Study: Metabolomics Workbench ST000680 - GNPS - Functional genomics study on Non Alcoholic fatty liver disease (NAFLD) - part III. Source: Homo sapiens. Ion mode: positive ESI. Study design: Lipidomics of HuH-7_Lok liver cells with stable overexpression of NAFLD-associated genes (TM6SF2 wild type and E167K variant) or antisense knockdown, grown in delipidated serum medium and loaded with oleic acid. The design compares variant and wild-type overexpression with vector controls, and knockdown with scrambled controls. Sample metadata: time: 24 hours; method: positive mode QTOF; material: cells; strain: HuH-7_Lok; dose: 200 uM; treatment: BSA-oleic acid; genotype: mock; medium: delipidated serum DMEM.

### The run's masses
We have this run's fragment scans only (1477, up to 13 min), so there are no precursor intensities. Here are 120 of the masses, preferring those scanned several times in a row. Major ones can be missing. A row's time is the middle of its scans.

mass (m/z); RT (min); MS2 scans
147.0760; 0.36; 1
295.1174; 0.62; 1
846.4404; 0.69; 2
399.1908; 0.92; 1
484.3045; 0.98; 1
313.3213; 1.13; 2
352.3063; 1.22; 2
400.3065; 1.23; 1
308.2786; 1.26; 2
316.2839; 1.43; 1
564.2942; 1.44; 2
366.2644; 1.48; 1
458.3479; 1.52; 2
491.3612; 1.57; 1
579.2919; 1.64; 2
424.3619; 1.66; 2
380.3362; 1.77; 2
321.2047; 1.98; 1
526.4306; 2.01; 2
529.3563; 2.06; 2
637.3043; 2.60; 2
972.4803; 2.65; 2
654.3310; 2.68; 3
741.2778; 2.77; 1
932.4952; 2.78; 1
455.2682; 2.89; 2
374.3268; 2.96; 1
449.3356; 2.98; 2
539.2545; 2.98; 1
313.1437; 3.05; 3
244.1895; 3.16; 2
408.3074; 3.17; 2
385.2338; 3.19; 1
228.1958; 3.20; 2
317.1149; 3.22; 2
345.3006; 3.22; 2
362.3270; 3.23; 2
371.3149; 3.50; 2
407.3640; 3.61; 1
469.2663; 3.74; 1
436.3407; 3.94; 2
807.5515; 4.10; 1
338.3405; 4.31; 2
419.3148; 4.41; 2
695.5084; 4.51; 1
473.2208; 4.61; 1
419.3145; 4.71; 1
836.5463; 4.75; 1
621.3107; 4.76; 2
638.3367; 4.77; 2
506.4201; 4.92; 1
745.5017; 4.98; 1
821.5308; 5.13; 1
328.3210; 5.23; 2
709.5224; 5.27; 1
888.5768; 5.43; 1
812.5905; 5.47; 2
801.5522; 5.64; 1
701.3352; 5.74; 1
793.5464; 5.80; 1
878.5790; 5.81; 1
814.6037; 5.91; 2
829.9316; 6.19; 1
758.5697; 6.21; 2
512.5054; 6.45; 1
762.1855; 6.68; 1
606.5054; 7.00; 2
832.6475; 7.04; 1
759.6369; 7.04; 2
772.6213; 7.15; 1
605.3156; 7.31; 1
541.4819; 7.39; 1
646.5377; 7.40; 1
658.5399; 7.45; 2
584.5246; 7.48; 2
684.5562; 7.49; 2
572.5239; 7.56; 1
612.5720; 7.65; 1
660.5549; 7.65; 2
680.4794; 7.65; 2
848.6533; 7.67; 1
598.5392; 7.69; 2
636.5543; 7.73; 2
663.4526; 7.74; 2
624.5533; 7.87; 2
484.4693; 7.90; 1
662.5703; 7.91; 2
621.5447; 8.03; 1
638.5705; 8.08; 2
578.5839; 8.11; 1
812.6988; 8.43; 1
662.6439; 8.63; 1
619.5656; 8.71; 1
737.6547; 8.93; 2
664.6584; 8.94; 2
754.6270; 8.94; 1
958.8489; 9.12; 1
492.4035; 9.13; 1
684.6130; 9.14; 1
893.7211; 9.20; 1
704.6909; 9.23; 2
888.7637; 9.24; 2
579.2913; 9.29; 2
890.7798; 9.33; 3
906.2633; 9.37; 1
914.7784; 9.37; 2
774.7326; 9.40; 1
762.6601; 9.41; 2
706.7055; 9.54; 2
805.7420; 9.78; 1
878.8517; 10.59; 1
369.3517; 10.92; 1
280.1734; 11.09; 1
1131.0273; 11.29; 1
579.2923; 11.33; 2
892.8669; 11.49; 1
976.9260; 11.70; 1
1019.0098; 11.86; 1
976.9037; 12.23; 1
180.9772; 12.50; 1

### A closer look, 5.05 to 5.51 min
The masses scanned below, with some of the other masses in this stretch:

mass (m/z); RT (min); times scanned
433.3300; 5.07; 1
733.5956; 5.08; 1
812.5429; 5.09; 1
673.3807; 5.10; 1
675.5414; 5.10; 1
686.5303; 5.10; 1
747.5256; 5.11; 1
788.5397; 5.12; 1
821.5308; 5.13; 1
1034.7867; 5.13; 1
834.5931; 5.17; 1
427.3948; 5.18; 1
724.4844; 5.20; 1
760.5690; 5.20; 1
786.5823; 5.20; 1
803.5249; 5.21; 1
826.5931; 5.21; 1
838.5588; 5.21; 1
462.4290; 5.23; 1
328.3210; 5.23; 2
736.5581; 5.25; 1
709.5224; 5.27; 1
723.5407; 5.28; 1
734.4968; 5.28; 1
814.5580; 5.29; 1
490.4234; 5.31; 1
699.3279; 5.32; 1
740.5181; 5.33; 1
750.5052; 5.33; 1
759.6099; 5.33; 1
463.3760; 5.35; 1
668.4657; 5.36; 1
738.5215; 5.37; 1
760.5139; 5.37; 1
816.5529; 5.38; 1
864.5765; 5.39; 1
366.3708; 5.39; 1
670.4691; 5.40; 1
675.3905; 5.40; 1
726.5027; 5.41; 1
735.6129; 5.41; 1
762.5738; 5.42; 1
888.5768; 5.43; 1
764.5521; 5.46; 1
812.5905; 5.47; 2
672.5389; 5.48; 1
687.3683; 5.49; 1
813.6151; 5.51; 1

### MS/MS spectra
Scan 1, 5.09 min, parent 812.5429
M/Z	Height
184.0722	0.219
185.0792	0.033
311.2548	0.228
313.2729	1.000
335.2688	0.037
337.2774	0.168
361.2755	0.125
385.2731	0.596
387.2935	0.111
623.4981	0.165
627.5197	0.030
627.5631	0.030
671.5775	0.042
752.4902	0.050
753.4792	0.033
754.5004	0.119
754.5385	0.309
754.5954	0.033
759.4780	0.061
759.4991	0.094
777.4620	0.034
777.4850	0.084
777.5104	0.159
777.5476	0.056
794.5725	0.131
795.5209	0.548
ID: The ion is C44H79NO10P+.
Peak assignments: m/z 184.0722 C5H15NO4P+ | m/z 313.2729 C19H37O3+ | m/z 337.2774 C24H35N+• | m/z 361.2755 C23H37O3+ | m/z 387.2935 C28H37N+• | m/z 752.4902 C41H71NO9P+ loss of C3H8O | m/z 754.5004 C41H73NO9P+ loss of C3H6O | m/z 754.5385 C42H77NO8P+ loss of C2H2O2 | m/z 759.4991 C44H72O8P+ loss of 2 H2O + NH3 | m/z 777.5104 C44H74O9P+ loss of H2O + NH3 | m/z 795.5209 C44H76O10P+ loss of NH3

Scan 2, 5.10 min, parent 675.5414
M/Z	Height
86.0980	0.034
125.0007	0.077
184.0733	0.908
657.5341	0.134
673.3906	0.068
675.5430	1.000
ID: Lipid: SM 32:1;O2 (C37H75N2O6P, [M+H]+).
Peak assignments: m/z 125.0007 C2H6O4P+ | m/z 184.0733 C5H15NO4P+ | m/z 657.5341 C37H74N2O5P+ loss of H2O | m/z 675.5430 precursor

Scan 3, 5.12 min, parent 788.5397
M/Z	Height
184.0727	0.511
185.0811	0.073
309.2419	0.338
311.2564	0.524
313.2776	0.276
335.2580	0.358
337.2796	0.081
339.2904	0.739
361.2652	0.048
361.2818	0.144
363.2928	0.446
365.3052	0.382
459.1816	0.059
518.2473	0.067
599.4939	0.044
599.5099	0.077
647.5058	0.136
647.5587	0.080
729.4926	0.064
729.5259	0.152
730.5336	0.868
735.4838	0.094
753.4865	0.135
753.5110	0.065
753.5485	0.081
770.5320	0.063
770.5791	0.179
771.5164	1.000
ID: Best ion formula, uncertain: C42H79NO10P+.
Peak assignments: m/z 184.0727 C5H15NO4P+ | m/z 185.0811 C9H13O4+ | m/z 309.2419 C19H33O3+ | m/z 311.2564 C19H35O3+ | m/z 313.2776 C22H35N+• | m/z 335.2580 C21H35O3+ | m/z 339.2904 C21H39O3+ | m/z 363.2928 C26H37N+• | m/z 365.3052 C23H41O3+ | m/z 647.5587 C41H75O5+ | m/z 729.5259 C40H76NO8P+• | m/z 730.5336 C40H77NO8P+ loss of C2H2O2 | m/z 753.5110 C42H74O9P+ loss of H2O + NH3 | m/z 770.5320 C42H77NO9P+ loss of H2O | m/z 771.5164 C42H76O10P+ loss of NH3

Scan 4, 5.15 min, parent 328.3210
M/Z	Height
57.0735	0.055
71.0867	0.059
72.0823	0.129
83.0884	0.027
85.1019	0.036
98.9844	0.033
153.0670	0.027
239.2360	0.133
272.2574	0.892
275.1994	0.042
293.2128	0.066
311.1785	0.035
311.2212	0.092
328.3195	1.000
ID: The ion is C20H42NO2+. This scan alone may not settle the call.
Peak assignments: m/z 71.0867 C5H11+ | m/z 85.1019 C6H13+ | m/z 239.2360 C16H31O+ loss of C4H11NO | m/z 272.2574 C16H34NO2+ loss of C4H8 | m/z 328.3195 precursor

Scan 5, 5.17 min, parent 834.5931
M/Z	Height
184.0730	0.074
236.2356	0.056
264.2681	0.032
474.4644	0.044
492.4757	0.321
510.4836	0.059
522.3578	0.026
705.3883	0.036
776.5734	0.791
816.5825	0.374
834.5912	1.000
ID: The ion is C44H84NO13+. This scan alone may not settle the call.

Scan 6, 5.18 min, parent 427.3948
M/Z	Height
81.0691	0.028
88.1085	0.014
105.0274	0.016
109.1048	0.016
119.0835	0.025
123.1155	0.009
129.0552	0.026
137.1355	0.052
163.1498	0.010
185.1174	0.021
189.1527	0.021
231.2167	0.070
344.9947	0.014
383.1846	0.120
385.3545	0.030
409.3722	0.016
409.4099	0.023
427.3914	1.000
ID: Best ion formula, uncertain: C30H51O+.

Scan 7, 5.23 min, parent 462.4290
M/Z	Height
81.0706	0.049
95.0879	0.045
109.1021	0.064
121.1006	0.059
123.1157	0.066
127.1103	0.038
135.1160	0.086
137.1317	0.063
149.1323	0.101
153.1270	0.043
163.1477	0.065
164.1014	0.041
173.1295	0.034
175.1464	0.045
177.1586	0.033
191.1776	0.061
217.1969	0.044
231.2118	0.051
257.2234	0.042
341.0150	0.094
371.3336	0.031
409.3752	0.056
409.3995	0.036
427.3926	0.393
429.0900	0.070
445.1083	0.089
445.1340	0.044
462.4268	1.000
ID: Best ion formula, uncertain: C30H56NO2+.
Peak assignments: m/z 81.0706 C6H9+ | m/z 109.1021 C8H13+ | m/z 121.1006 C9H13+ | m/z 123.1157 C9H15+ | m/z 135.1160 C10H15+ | m/z 137.1317 C10H17+ | m/z 149.1323 C11H17+ | m/z 153.1270 C10H17O+ | m/z 163.1477 C12H19+ | m/z 231.2118 C17H27+ | m/z 427.3926 C30H51O+ loss of H2O + NH3 | m/z 462.4268 precursor

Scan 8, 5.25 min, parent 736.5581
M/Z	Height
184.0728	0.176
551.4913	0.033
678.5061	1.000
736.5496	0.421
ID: Best ion formula, uncertain: C44H71N7NaO+. This scan alone may not settle the call.
Peak assignments: m/z 678.5061 C42H65N5NaO+ loss of C2H6N2

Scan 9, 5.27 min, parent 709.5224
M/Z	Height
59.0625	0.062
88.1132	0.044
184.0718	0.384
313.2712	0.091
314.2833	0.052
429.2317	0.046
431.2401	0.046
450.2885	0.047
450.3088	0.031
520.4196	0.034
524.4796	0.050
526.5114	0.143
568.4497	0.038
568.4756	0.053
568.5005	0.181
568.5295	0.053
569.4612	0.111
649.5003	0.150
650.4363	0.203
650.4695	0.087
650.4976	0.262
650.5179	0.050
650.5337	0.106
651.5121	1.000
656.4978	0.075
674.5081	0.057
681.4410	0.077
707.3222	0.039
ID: Best ion formula, uncertain: C38H75N2NaO6P+. Another ion of the same compound would help confirm this.
Peak assignments: m/z 568.4756 C37H62NO3+ | m/z 649.5003 C36H71N2NaO4P+ loss of C2H4O2 | m/z 651.5121 C37H73NaO5P+ loss of CH2N2O

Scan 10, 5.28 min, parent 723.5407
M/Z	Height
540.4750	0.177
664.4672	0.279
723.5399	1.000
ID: Likely formula C39H77N2O6P ([M+Na]+, ion C39H77N2NaO6P+).
Peak assignments: m/z 664.4672 C36H68NNaO6P+ loss of C3H9N | m/z 723.5399 precursor

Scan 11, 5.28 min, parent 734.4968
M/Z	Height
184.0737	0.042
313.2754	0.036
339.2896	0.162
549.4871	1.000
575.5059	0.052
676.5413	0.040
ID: [M+H]+ of PS 32:1, C38H72NO10P (rule-based lipid annotation).
Peak assignments: m/z 339.2896 C21H39O3+ | m/z 549.4871 C35H65O4+ | m/z 575.5059 C37H67O4+

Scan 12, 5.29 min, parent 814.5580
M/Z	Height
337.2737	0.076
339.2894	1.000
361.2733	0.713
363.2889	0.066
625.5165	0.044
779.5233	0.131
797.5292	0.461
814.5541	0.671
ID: Likely formula C44H77O10P ([M+NH4]+, ion C44H81NO10P+). Class: Glycerophospholipids.
Peak assignments: m/z 337.2737 C21H37O3+ | m/z 339.2894 C21H39O3+ | m/z 361.2733 C23H37O3+ | m/z 363.2889 C23H39O3+ | m/z 779.5233 C44H76O9P+ loss of H2O + NH3 | m/z 797.5292 C44H78O10P+ loss of NH3 | m/z 814.5541 precursor

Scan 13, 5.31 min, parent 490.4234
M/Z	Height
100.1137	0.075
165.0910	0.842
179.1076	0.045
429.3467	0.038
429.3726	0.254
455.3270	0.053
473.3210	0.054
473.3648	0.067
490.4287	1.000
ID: The ion is C31H56NO3+. Class: Prenol lipids.
Peak assignments: m/z 165.0910 C10H13O2+ | m/z 179.1076 C11H15O2+ | m/z 429.3726 C29H49O2+ loss of C2H7NO | m/z 490.4287 precursor

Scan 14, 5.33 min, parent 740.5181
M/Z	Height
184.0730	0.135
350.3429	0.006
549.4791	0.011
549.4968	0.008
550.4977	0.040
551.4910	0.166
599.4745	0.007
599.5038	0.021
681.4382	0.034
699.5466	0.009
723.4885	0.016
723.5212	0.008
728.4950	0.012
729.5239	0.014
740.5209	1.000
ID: Formula only (level 4): ion C41H75NO8P+; adduct uncertain.
Peak assignments: m/z 184.0730 C5H15NO4P+ | m/z 549.4968 C32H70O4P+ | m/z 599.5038 C39H67O4+ | m/z 740.5209 precursor

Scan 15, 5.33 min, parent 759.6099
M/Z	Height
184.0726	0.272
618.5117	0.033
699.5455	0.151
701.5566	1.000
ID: Tentative formulas, best first: C42H83N2O9+ 0.20.

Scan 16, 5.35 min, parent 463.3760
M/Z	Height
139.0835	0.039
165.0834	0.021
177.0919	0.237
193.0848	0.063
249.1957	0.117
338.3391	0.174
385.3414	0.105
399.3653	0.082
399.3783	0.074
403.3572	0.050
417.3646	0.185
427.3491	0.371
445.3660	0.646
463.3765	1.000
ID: Best ion formula, uncertain: C29H51O4+. This scan alone may not settle the call.

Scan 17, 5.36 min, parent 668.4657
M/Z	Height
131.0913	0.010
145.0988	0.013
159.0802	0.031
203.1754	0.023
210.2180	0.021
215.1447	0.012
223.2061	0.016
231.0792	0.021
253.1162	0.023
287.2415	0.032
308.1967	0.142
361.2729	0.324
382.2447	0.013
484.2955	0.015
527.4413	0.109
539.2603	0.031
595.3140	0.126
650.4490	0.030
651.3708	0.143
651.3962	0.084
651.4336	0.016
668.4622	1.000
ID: Likely formula C37H66NO7P ([M+H]+, ion C37H67NO7P+). Class: Glycerophospholipids.
Peak assignments: m/z 159.0802 C11H11O+ | m/z 223.2061 C15H27O+ | m/z 308.1967 C14H31NO4P+ | m/z 361.2729 C23H37O3+ | m/z 668.4622 precursor

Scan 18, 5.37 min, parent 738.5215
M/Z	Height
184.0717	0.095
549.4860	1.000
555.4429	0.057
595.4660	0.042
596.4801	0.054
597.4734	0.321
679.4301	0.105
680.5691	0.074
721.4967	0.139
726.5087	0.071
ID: Likely formula C38H73O10P ([M+NH4]+, ion C38H77NO10P+). This scan alone may not settle the call.
Peak assignments: m/z 549.4860 C35H65O4+ | m/z 555.4429 C36H59O4+ | m/z 596.4801 C35H67NO4P+ | m/z 597.4734 C35H65O7+ | m/z 721.4967 C38H74O10P+ loss of NH3

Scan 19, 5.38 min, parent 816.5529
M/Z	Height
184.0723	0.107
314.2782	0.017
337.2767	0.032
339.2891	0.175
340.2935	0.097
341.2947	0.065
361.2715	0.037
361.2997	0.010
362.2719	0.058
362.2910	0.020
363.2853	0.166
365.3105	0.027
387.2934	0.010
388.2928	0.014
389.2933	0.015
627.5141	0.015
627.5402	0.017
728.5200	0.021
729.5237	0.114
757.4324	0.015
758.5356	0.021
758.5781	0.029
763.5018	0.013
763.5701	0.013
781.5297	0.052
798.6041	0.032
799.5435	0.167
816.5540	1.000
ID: Best ion formula, uncertain: C47H79NO8P+. Class: Glycerophospholipids.
Peak assignments: m/z 184.0723 C5H15NO4P+ | m/z 337.2767 C24H35N+• | m/z 339.2891 C21H39O3+ | m/z 361.2715 C23H37O3+ | m/z 362.2910 C19H40NO5+ | m/z 729.5237 C44H74O6P+ loss of C3H5NO2 | m/z 763.5018 C47H72O6P+ loss of 2 H2O + NH3 | m/z 816.5540 precursor

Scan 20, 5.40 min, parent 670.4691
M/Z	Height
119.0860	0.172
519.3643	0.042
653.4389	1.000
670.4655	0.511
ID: Likely formula C40H60O7 ([M+NH4]+, ion C40H64NO7+).
Peak assignments: m/z 119.0860 C9H11+ | m/z 519.3643 C31H51O6+ | m/z 653.4389 C40H61O7+ loss of NH3 | m/z 670.4655 precursor

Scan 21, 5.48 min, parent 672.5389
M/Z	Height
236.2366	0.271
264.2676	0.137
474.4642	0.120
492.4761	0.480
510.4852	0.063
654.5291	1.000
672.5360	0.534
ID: Probably HexCer 32:1;O2, C38H73NO8, as [M+H]+.
Peak assignments: m/z 236.2366 C16H30N+ | m/z 264.2676 C18H34N+ | m/z 474.4642 C32H60NO+ | m/z 492.4761 C32H62NO2+ | m/z 510.4852 C32H64NO3+ | m/z 654.5291 C38H72NO7+ loss of H2O | m/z 672.5360 precursor

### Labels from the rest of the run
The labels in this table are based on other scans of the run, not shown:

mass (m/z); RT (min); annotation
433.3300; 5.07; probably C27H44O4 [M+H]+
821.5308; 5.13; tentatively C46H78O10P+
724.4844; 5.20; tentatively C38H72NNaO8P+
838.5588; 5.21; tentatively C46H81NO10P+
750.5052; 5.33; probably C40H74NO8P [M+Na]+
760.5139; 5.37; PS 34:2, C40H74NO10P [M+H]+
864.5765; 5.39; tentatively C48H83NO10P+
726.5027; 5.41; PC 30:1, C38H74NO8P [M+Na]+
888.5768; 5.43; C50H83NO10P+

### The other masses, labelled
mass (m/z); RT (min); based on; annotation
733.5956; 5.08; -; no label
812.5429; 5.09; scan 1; C44H79NO10P+
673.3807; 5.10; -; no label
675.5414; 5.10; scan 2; SM 32:1;O2, C37H75N2O6P [M+H]+
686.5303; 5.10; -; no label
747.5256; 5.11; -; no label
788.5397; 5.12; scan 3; tentatively C42H79NO10P+
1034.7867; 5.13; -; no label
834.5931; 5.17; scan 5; probably C44H84NO13+
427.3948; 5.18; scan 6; tentatively C30H51O+
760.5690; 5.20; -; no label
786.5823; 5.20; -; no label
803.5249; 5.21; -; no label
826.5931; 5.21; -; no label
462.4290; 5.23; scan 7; tentatively C30H56NO2+
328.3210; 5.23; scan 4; probably C20H42NO2+
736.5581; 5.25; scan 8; tentatively C44H71N7NaO+
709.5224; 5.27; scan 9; tentatively C38H75N2NaO6P+
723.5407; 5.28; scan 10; probably C39H77N2O6P [M+Na]+
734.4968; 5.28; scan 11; PS 32:1, C38H72NO10P [M+H]+
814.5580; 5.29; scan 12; probably C44H77O10P [M+NH4]+
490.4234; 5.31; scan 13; C31H56NO3+
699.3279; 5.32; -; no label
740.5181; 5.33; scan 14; C41H75NO8P+
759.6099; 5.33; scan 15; no label
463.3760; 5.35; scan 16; tentatively C29H51O4+
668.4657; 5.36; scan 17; probably C37H66NO7P [M+H]+
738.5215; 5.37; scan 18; probably C38H73O10P [M+NH4]+
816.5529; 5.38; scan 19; tentatively C47H79NO8P+
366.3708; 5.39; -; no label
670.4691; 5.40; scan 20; probably C40H60O7 [M+NH4]+
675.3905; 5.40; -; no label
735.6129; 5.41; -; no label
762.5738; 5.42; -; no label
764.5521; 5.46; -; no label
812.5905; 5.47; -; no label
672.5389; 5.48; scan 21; likely HexCer 32:1;O2, C38H73NO8 [M+H]+
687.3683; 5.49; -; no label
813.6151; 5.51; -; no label